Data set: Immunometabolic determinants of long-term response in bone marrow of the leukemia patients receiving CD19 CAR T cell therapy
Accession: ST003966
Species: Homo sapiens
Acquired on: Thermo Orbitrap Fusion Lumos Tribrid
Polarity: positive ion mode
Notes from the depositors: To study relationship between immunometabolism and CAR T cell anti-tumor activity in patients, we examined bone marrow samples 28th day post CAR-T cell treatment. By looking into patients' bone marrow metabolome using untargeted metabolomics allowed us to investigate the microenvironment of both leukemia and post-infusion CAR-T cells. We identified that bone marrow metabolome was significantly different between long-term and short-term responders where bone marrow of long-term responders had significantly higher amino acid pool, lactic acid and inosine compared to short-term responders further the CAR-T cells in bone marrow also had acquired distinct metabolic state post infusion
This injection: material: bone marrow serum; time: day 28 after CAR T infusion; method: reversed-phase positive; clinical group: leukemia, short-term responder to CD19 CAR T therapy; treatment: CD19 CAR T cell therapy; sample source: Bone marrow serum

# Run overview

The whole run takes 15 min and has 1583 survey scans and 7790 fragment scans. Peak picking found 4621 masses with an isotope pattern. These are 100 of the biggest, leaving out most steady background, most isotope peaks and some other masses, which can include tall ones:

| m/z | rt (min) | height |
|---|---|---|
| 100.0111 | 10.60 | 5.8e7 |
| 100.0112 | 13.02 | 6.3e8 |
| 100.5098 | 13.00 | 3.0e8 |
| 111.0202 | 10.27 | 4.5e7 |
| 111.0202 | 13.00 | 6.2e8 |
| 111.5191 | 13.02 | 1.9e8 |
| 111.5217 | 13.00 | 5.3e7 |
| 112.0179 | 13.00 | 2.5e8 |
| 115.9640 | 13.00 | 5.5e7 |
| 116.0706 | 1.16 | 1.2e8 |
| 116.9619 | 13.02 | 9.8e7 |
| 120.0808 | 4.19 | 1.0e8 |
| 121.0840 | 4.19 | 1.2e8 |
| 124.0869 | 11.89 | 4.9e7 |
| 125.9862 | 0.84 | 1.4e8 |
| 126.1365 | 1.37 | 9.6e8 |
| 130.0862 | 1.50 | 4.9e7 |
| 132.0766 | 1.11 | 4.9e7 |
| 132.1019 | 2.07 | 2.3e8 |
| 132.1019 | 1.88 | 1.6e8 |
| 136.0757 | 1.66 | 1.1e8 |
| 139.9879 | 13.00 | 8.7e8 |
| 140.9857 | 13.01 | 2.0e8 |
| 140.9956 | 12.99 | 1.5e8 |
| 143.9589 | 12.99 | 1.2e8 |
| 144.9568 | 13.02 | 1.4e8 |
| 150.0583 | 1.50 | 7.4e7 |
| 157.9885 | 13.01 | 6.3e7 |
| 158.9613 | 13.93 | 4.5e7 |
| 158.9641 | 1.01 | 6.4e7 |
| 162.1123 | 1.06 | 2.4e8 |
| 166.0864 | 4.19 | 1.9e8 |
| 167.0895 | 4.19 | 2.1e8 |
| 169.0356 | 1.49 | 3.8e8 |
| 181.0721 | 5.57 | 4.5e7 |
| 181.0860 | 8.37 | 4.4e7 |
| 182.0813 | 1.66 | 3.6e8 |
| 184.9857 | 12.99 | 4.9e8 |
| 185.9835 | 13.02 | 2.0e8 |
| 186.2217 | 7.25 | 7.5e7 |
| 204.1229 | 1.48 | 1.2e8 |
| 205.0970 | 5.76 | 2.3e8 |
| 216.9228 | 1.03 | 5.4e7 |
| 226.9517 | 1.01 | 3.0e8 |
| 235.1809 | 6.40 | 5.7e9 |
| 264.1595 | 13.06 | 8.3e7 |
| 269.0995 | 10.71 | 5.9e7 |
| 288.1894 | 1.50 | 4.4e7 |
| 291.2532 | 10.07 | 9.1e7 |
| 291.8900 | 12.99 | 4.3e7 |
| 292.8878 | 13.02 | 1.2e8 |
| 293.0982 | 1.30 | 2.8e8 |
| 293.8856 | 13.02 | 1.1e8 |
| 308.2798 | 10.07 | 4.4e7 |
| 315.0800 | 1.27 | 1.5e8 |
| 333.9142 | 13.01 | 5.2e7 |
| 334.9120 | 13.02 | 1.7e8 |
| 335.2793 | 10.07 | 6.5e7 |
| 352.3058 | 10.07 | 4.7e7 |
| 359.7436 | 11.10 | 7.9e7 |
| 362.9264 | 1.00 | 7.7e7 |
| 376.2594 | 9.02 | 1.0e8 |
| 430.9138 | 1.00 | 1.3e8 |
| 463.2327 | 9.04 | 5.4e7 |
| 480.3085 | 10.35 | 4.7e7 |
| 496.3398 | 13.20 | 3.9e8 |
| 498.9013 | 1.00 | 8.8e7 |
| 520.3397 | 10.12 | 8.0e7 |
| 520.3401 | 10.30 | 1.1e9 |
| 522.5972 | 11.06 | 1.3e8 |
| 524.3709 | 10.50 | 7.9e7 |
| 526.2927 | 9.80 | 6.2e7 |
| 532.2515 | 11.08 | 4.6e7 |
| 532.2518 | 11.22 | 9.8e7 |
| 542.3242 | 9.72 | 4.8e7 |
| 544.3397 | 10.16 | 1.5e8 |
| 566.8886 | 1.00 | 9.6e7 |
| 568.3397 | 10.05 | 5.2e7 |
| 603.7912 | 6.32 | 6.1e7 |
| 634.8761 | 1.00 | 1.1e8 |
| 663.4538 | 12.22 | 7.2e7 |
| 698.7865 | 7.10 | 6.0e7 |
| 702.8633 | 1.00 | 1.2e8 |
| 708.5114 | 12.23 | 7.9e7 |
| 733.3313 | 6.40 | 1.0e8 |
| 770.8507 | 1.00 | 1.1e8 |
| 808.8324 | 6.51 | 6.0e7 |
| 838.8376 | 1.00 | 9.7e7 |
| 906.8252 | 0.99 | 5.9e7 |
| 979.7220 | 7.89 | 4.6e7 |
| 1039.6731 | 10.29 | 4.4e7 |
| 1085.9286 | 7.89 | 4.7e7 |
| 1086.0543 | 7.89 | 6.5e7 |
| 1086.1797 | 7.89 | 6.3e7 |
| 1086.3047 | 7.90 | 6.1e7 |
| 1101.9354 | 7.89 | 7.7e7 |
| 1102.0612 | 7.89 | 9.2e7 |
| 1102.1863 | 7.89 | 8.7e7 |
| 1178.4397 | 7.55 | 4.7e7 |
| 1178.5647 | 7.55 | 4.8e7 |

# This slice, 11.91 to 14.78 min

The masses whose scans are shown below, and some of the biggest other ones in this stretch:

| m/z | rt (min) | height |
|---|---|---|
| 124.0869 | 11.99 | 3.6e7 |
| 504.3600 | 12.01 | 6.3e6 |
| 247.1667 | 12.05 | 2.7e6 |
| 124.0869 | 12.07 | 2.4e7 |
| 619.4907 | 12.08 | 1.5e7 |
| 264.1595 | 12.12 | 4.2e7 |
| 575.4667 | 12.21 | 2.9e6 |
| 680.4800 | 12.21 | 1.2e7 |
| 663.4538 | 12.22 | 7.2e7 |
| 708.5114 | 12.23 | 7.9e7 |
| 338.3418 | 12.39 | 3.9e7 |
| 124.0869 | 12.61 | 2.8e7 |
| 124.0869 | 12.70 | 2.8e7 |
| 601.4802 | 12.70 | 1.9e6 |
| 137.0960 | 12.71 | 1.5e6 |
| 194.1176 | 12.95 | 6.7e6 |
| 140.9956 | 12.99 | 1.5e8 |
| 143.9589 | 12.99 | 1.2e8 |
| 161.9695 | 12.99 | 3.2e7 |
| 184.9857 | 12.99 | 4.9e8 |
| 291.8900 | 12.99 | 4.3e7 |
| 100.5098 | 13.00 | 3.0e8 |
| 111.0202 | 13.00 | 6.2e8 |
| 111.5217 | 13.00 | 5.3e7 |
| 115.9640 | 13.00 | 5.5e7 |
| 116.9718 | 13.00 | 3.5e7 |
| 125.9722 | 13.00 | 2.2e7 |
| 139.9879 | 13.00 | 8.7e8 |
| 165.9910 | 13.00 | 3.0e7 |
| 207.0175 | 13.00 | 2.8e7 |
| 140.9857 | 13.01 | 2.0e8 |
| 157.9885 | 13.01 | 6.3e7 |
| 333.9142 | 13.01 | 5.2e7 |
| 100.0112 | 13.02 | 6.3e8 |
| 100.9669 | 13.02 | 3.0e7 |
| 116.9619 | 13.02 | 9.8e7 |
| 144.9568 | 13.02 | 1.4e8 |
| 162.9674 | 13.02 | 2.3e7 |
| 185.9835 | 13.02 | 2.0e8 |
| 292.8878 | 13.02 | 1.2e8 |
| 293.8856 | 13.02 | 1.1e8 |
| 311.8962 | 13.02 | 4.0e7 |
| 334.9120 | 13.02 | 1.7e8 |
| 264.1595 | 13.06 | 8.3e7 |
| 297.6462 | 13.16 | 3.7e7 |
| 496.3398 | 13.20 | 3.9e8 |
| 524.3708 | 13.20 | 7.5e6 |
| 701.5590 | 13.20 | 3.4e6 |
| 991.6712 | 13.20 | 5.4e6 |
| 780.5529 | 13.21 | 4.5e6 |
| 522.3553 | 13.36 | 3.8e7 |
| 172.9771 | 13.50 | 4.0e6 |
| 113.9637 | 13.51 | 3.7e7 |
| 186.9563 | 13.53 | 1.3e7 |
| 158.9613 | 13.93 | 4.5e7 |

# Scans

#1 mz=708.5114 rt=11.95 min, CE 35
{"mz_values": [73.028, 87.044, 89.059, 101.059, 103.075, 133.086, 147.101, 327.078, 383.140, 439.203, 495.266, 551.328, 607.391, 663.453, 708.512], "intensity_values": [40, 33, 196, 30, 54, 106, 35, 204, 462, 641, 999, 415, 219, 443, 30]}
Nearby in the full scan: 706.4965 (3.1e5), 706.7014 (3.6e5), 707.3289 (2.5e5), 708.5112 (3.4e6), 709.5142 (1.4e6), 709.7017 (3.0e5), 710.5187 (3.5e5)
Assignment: Low-mass fragments fit 133.086 C6H13O3+, 103.075 C5H11O2+, 89.059 C4H9O2+. Possible markers: 89.059 (polyethylene glycol unit).

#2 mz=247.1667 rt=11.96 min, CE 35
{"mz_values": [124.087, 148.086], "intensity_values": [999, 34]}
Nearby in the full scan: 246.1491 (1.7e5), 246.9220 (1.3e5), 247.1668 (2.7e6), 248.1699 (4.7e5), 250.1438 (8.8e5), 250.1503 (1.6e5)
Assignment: Best ion formula, uncertain: C12H19N6+. Estimated probability 0.74.
Peaks: 124.087: C6H10N3+ (C6H9N3 lost)

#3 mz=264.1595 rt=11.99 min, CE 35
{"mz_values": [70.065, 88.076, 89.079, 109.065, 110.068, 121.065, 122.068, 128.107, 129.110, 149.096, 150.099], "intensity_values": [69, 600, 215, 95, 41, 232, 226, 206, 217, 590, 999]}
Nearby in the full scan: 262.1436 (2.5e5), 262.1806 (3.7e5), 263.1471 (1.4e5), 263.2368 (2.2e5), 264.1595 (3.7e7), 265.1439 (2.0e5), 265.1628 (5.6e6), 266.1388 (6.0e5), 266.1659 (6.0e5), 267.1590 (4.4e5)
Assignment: C15H22NO3+; most likely C15H21NO3 as [M+H]+. No structure assigned. Some main peaks are unassigned, so the spectrum may be mixed.

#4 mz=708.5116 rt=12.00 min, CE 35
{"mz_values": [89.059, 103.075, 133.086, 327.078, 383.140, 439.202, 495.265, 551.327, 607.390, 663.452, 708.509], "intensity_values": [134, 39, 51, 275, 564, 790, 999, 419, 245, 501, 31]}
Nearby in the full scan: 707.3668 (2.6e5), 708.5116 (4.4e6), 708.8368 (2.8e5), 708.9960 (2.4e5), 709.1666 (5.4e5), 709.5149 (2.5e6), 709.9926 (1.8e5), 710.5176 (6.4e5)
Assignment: Formula candidates: C44H71NO4P+ 0.15. Precursor loses C2H7N to 663.452. Low-mass fragments fit 133.086 C6H13O3+, 89.059 C4H9O2+.

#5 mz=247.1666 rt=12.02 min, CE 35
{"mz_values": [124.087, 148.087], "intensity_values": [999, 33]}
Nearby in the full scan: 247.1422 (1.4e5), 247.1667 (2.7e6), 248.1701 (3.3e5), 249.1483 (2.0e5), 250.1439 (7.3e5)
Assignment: Best ion formula, uncertain: C12H19N6+. Estimated probability 0.74.
Peaks: 124.087: C6H10N3+ (C6H9N3 lost)

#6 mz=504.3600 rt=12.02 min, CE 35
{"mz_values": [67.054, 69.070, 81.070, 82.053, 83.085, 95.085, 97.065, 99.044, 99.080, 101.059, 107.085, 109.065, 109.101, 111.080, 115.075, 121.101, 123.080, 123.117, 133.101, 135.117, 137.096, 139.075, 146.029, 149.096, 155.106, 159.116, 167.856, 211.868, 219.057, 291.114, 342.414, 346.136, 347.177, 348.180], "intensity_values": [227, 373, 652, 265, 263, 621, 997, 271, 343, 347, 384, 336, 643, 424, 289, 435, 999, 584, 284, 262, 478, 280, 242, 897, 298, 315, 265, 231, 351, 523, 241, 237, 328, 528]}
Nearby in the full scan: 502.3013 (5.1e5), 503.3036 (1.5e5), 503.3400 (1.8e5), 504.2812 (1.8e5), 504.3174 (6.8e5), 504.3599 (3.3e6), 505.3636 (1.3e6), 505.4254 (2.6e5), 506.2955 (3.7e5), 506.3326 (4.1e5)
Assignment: Formula candidates: C30H51NO3P+ 0.27. Low-mass fragments fit 159.116 C12H15+, 155.106 C9H15O2+, 149.096 C10H13O+, 139.075 C8H11O2+, 137.096 C9H13O+, 135.117 C10H15+, 133.101 C10H13+, 123.117 C9H15+, 123.080 C8H11O+, 121.101 C9H13+, 115.075 C6H11O2+, 111.080 C7H11O+, 109.101 C8H13+, 109.065 C7H9O+, 107.085 C8H11+, 101.059 C5H9O2+, 99.080 C6H11O+, 99.044 C5H7O2+, 97.065 C6H9O+, 95.085 C7H11+, 83.085 C6H11+, 81.070 C6H9+, 69.070 C5H9+, 67.054 C5H7+.

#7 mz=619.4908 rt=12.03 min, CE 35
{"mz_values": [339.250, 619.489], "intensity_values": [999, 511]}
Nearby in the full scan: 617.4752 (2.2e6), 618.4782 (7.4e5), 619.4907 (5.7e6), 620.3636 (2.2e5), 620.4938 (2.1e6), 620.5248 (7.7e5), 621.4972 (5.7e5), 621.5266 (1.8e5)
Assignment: Best ion formula, uncertain: C36H68NaO6+. Estimated probability 0.57.
Peaks: 339.250: C18H36NaO4+ | 619.489: C36H68NaO6+ (precursor)

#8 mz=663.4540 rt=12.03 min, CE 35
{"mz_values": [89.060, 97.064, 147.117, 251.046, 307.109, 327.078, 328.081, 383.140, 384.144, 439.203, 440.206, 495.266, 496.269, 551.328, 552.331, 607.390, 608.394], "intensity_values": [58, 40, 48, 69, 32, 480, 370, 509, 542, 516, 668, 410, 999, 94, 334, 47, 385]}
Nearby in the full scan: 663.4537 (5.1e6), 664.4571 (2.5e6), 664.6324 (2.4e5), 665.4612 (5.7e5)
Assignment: [M+H]+ of C42H63O4P, probably Tris(2,4-di-tert-butylphenyl)phosphate, CC(C)(C)c1ccc(OP(=O)(Oc2ccc(C(C)(C)C)cc2C(C)(C)C)Oc2ccc(C(C)(C)C)cc2C(C)(C)C)c(C(C)(C)C)c1.

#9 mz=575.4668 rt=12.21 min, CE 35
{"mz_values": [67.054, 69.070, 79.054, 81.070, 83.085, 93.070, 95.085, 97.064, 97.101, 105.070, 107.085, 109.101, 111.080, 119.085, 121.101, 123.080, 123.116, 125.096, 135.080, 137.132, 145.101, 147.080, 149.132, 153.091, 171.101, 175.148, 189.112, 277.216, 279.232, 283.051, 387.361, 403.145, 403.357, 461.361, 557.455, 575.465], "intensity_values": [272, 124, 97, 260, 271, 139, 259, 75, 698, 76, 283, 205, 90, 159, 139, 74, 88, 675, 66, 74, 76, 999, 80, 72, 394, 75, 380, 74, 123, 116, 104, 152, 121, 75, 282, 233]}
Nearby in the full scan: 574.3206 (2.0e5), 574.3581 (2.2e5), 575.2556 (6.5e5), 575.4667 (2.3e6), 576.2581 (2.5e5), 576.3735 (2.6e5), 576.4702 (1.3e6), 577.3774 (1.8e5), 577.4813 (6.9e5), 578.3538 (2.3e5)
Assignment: Best ion formula, uncertain: C36H63O5+. The call may need more than this one scan. Estimated probability 0.77.
Peaks: 67.054: C5H7+ | 69.070: C5H9+ | 79.054: C6H7+ | 81.070: C6H9+ | 83.085: C6H11+ | 93.070: C7H9+ | 95.085: C7H11+ | 97.064: C6H9O+ | 97.101: C7H13+ | 105.070: C8H9+ | 107.085: C8H11+ | 109.101: C8H13+ | 111.080: C7H11O+ | 119.085: C9H11+ | 121.101: C9H13+ | 123.080: C8H11O+ | 123.116: C9H15+ | 125.096: C8H13O+ | 135.080: C9H11O+ | 137.132: C10H17+ | 145.101: C11H13+ | 147.080: C10H11O+ | 149.132: C11H17+ | 153.091: C9H13O2+ | 171.101: C9H15O3+ | 175.148: C13H19+ | 189.112: C9H17O4+ | 277.216: C18H29O2+ | 279.232: C18H31O2+ | 387.361: C27H47O+ (C9H16O4 lost) | 403.357: C27H47O2+ (C9H16O3 lost) | 461.361: C29H49O4+ (C7H14O lost) | 557.455: C36H61O4+ (H2O lost) | 575.465: C36H63O5+ (precursor)

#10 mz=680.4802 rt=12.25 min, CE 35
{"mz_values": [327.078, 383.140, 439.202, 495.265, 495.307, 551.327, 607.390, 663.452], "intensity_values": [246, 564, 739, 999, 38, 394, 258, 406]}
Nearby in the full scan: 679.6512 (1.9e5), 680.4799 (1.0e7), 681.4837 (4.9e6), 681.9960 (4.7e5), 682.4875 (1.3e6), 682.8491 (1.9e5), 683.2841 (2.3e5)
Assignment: This mass peaks at the same time as that of scan 8, and together they fit one molecule, C42H63O4P, as [M+H]+ there and [M+NH4]+ here. [M+NH4]+ of C42H63O4P, probably Tris(2,4-di-tert-butylphenyl)phosphate, CC(C)(C)c1ccc(OP(=O)(Oc2ccc(C(C)(C)C)cc2C(C)(C)C)Oc2ccc(C(C)(C)C)cc2C(C)(C)C)c(C(C)(C)C)c1. Estimated probability 0.74.
Ranked candidates for C42H63O4P [M+NH4]+: Tris(2,4-di-tert-butylphenyl)phosphate, CC(C)(C)c1ccc(OP(=O)(Oc2ccc(C(C)(C)C)cc2C(C)(C)C)Oc2ccc(C(C)(C)C)cc2C(C)(C)C)c(C(C)(C)C)c1 (0.74) | other (0.26)
Peaks: 327.078: C18H16O4P+ | 383.140: C22H24O4P+ | 439.202: C26H32O4P+ | 495.265: C30H40O4P+ (C12H27N lost) | 551.327: C34H48O4P+ (C8H19N lost) | 607.390: C38H56O4P+ (C4H11N lost) | 663.452: C42H64O4P+ (NH3 lost)

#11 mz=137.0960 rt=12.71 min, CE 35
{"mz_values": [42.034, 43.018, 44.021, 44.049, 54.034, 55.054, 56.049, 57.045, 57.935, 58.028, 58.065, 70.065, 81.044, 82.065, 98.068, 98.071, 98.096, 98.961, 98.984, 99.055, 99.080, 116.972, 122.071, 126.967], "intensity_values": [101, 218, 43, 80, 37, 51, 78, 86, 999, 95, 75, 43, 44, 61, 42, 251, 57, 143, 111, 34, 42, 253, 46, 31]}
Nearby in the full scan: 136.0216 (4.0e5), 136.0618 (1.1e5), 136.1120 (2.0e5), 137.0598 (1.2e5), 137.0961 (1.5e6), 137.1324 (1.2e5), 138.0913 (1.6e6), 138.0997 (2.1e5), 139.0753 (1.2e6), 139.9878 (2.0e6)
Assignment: Best ion formula, uncertain: C9H13O+. Some main peaks are unassigned, so the spectrum may be mixed.

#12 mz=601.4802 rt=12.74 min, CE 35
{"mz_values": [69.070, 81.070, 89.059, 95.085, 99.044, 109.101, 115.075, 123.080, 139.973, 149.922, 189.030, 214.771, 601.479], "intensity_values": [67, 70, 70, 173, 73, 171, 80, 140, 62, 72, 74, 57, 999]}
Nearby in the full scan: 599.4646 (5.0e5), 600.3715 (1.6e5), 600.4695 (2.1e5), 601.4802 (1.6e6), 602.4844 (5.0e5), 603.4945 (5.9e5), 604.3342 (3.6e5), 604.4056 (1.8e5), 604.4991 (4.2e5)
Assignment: Best ion formula, uncertain: C36H66NaO5+. Another ion of the same compound would help confirm this. Estimated probability 0.57.
Peaks: 69.070: C5H9+ | 81.070: C6H9+ | 95.085: C7H11+ | 99.044: C5H7O2+ | 109.101: C8H13+ | 115.075: C6H11O2+ | 123.080: C8H11O+ | 601.479: C36H66NaO5+ (precursor)

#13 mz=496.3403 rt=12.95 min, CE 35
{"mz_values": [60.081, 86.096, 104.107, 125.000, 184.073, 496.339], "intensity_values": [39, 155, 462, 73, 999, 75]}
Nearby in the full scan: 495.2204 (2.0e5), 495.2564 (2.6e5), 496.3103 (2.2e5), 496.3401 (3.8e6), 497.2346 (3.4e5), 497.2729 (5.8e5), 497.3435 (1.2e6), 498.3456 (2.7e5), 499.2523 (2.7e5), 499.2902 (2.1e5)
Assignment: Level 3: LPC 16:0 | C24H50NO7P | [M+H]+.
Peaks: 86.096: C5H12N+ | 104.107: C5H14NO+ | 125.000: C2H6O4P+ | 184.073: C5H15NO4P+ | 496.339: C24H51NO7P+ (precursor)

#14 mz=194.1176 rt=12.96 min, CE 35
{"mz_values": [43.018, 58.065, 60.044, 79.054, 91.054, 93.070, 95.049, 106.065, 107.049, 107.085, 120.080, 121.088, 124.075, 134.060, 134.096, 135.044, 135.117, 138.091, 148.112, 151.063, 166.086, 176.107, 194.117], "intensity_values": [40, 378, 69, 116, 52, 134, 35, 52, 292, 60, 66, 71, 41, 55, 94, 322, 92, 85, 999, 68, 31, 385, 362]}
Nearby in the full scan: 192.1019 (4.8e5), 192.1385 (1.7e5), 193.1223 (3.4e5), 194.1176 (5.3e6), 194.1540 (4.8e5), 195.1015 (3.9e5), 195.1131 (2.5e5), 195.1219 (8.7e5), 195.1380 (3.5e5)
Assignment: C11H16NO2+; most likely C11H15NO2 as [M+H]+. No structure assigned. Estimated probability 0.82.
Peaks: 43.018: C2H3O+ (C9H13NO lost) | 58.065: C3H8N+ (C8H8O2 lost) | 60.044: C2H6NO+ (C9H10O lost) | 79.054: C6H7+ (C5H9NO2 lost) | 91.054: C7H7+ (C4H9NO2 lost) | 93.070: C7H9+ (C4H7NO2 lost) | 106.065: C7H8N+ (C4H8O2 lost) | 107.049: C7H7O+ (C4H9NO lost) | 107.085: C8H11+ (C3H5NO2 lost) | 120.080: C8H10N+ (C3H6O2 lost) | 124.075: C7H10NO+ (C4H6O lost) | 134.060: C8H8NO+ (C3H8O lost) | 134.096: C9H12N+ (C2H4O2 lost) | 135.044: C8H7O2+ (C3H9N lost) | 135.117: C10H15+ (CHNO2 lost) | 138.091: C8H12NO+ (C3H4O lost) | 148.112: C10H14N+ (CH2O2 lost) | 176.107: C11H14NO+ (H2O lost) | 194.117: C11H16NO2+ (precursor)

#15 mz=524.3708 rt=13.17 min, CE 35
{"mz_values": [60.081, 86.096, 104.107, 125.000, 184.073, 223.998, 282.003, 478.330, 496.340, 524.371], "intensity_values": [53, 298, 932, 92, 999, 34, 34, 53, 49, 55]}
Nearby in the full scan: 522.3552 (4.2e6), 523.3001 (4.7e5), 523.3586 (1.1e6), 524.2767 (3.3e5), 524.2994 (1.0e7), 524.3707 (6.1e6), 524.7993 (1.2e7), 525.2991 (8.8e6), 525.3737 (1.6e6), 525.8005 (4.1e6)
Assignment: Lipid LPC 18:0 (C26H55NO7P, [M]+), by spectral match.
Peaks: 60.081: C3H10N+ | 86.096: C5H12N+ | 104.107: C5H14NO+ | 125.000: C2H6O4P+ | 184.073: C5H15NO4P+ | 524.371: C26H55NO7P+ (precursor)

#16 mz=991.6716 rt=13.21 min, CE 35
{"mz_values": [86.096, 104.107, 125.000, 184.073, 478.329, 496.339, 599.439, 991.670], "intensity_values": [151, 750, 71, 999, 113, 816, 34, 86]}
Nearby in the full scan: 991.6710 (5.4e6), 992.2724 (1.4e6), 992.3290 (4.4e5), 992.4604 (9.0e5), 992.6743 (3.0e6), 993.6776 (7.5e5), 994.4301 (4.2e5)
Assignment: This mass peaks at the same time as that of scan 13, and together they fit one molecule, C24H50NO7P, as [M+H]+ there and [2M+H]+ here. That would make the ion C48H101N2O14P2+.
Peaks: 86.096: C5H12N+ | 104.107: C5H14NO+ | 125.000: C2H6O4P+ | 184.073: C5H15NO4P+ | 991.670: C48H101N2O14P2+ (precursor)

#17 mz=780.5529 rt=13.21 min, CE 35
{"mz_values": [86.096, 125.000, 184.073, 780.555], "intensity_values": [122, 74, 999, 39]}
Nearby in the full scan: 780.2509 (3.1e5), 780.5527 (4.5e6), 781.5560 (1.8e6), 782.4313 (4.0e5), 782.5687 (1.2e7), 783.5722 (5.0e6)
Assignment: C44H79NO8P+; most likely C44H78NO8P as [M+H]+. No structure assigned. Estimated probability 1.00.
Peaks: 86.096: C5H12N+ | 125.000: C2H6O4P+ | 184.073: C5H15NO4P+ | 780.555: C44H79NO8P+ (precursor)

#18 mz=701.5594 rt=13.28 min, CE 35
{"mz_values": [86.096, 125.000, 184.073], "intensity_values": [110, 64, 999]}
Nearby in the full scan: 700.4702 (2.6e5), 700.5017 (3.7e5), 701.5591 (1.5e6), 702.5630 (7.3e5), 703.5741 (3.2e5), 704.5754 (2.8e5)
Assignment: [M+H]+ of SM 34:2;O2, C39H77N2O6P. Estimated probability 0.97.
Peaks: 86.096: C5H12N+ | 125.000: C2H6O4P+ | 184.073: C5H15NO4P+

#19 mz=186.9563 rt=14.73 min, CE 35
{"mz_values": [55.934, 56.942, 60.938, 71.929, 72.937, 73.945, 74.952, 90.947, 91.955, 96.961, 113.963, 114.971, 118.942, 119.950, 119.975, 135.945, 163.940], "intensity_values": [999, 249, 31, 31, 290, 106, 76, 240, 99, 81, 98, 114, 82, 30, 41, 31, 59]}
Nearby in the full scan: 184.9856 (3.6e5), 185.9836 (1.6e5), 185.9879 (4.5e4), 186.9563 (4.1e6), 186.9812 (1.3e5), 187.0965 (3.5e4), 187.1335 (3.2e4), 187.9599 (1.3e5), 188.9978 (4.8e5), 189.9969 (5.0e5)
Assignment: Reads as inorganic or metal-containing ion. Estimated probability 0.80.

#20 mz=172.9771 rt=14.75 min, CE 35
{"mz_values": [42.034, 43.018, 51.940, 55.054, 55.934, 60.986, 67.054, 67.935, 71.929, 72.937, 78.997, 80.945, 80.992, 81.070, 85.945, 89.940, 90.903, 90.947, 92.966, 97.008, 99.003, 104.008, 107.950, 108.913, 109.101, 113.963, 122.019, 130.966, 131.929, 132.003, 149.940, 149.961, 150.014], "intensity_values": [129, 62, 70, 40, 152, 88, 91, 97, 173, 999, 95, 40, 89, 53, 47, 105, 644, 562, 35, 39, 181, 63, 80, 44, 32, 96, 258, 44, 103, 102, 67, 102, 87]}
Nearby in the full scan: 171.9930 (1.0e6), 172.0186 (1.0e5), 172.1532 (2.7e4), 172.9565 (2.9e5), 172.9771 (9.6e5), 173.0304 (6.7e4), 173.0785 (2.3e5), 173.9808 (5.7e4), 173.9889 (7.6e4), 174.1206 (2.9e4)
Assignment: Reads as inorganic or metal-containing ion. Estimated probability 0.80.

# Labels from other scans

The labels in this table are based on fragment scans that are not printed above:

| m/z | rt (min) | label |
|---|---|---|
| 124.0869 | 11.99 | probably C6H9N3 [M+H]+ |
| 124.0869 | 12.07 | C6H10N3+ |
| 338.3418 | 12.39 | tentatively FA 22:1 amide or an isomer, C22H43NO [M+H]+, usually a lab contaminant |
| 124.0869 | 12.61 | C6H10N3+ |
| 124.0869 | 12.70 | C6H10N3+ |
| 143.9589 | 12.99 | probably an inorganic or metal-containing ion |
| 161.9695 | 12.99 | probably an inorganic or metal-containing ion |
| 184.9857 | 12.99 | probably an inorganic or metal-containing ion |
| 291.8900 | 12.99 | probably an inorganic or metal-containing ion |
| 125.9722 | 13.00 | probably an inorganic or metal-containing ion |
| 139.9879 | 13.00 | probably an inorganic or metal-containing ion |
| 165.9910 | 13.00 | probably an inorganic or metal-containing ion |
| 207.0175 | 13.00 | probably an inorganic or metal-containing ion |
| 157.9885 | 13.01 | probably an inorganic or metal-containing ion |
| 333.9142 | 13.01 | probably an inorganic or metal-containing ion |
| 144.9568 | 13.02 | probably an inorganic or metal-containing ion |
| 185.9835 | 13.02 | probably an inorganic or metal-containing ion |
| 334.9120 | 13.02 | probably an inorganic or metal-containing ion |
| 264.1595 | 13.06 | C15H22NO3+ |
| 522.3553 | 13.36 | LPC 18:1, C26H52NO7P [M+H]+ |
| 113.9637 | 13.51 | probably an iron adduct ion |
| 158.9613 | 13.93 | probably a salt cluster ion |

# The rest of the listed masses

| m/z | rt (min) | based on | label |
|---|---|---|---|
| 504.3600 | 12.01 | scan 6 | unknown |
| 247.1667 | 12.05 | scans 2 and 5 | tentatively C12H19N6+ |
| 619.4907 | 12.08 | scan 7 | tentatively C36H68NaO6+ |
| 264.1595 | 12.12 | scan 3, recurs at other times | probably C15H21NO3 [M+H]+ (the spectrum may be mixed) (perhaps background, or a peak's tail) |
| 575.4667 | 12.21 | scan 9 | tentatively C36H63O5+ |
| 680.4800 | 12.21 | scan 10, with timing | probably [M+NH4]+ of the molecule that gives 663.4538 (likely Tris(2,4-di-tert-butylphenyl)phosphate), usually a lab contaminant |
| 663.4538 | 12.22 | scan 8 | likely Tris(2,4-di-tert-butylphenyl)phosphate, C42H63O4P [M+H]+, usually a lab contaminant |
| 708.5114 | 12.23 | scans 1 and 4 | unknown |
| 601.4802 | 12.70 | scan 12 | tentatively C36H66NaO5+ |
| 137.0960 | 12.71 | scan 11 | tentatively C9H13O+ (the spectrum may be mixed) |
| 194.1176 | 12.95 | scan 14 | probably C11H15NO2 [M+H]+ |
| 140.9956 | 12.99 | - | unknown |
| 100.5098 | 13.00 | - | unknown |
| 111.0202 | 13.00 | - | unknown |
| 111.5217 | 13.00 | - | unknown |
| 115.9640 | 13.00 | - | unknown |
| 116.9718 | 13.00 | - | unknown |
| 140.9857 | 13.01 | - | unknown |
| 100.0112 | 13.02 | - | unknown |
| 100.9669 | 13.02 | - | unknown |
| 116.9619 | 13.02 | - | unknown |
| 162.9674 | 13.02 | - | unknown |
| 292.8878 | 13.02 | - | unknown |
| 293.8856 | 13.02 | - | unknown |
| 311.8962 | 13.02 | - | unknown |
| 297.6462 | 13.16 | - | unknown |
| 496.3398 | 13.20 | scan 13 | LPC 16:0, C24H50NO7P [M+H]+ |
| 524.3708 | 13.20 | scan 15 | putatively LPC 18:0, C26H55NO7P [M]+ |
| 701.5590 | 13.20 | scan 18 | SM 34:2;O2, C39H77N2O6P [M+H]+ |
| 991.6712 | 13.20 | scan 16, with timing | probably [2M+H]+ of the molecule that gives 496.3398 (LPC 16:0) |
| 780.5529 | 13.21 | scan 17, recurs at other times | probably C44H78NO8P [M+H]+ (perhaps background, or a peak's tail) |
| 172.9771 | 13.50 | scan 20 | probably an inorganic or metal-containing ion |
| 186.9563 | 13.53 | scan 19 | probably an inorganic or metal-containing ion |

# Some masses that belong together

- At 12.22 min, 2 masses probably come from one molecule, likely Tris(2,4-di-tert-butylphenyl)phosphate (C42H63O4P), usually a lab contaminant: 663.4538 [M+H]+ and 680.4800 [M+NH4]+.
- At 13.20 min, 2 masses probably come from one molecule, LPC 16:0 (C24H50NO7P): 496.3398 [M+H]+ and 991.6712 [2M+H]+.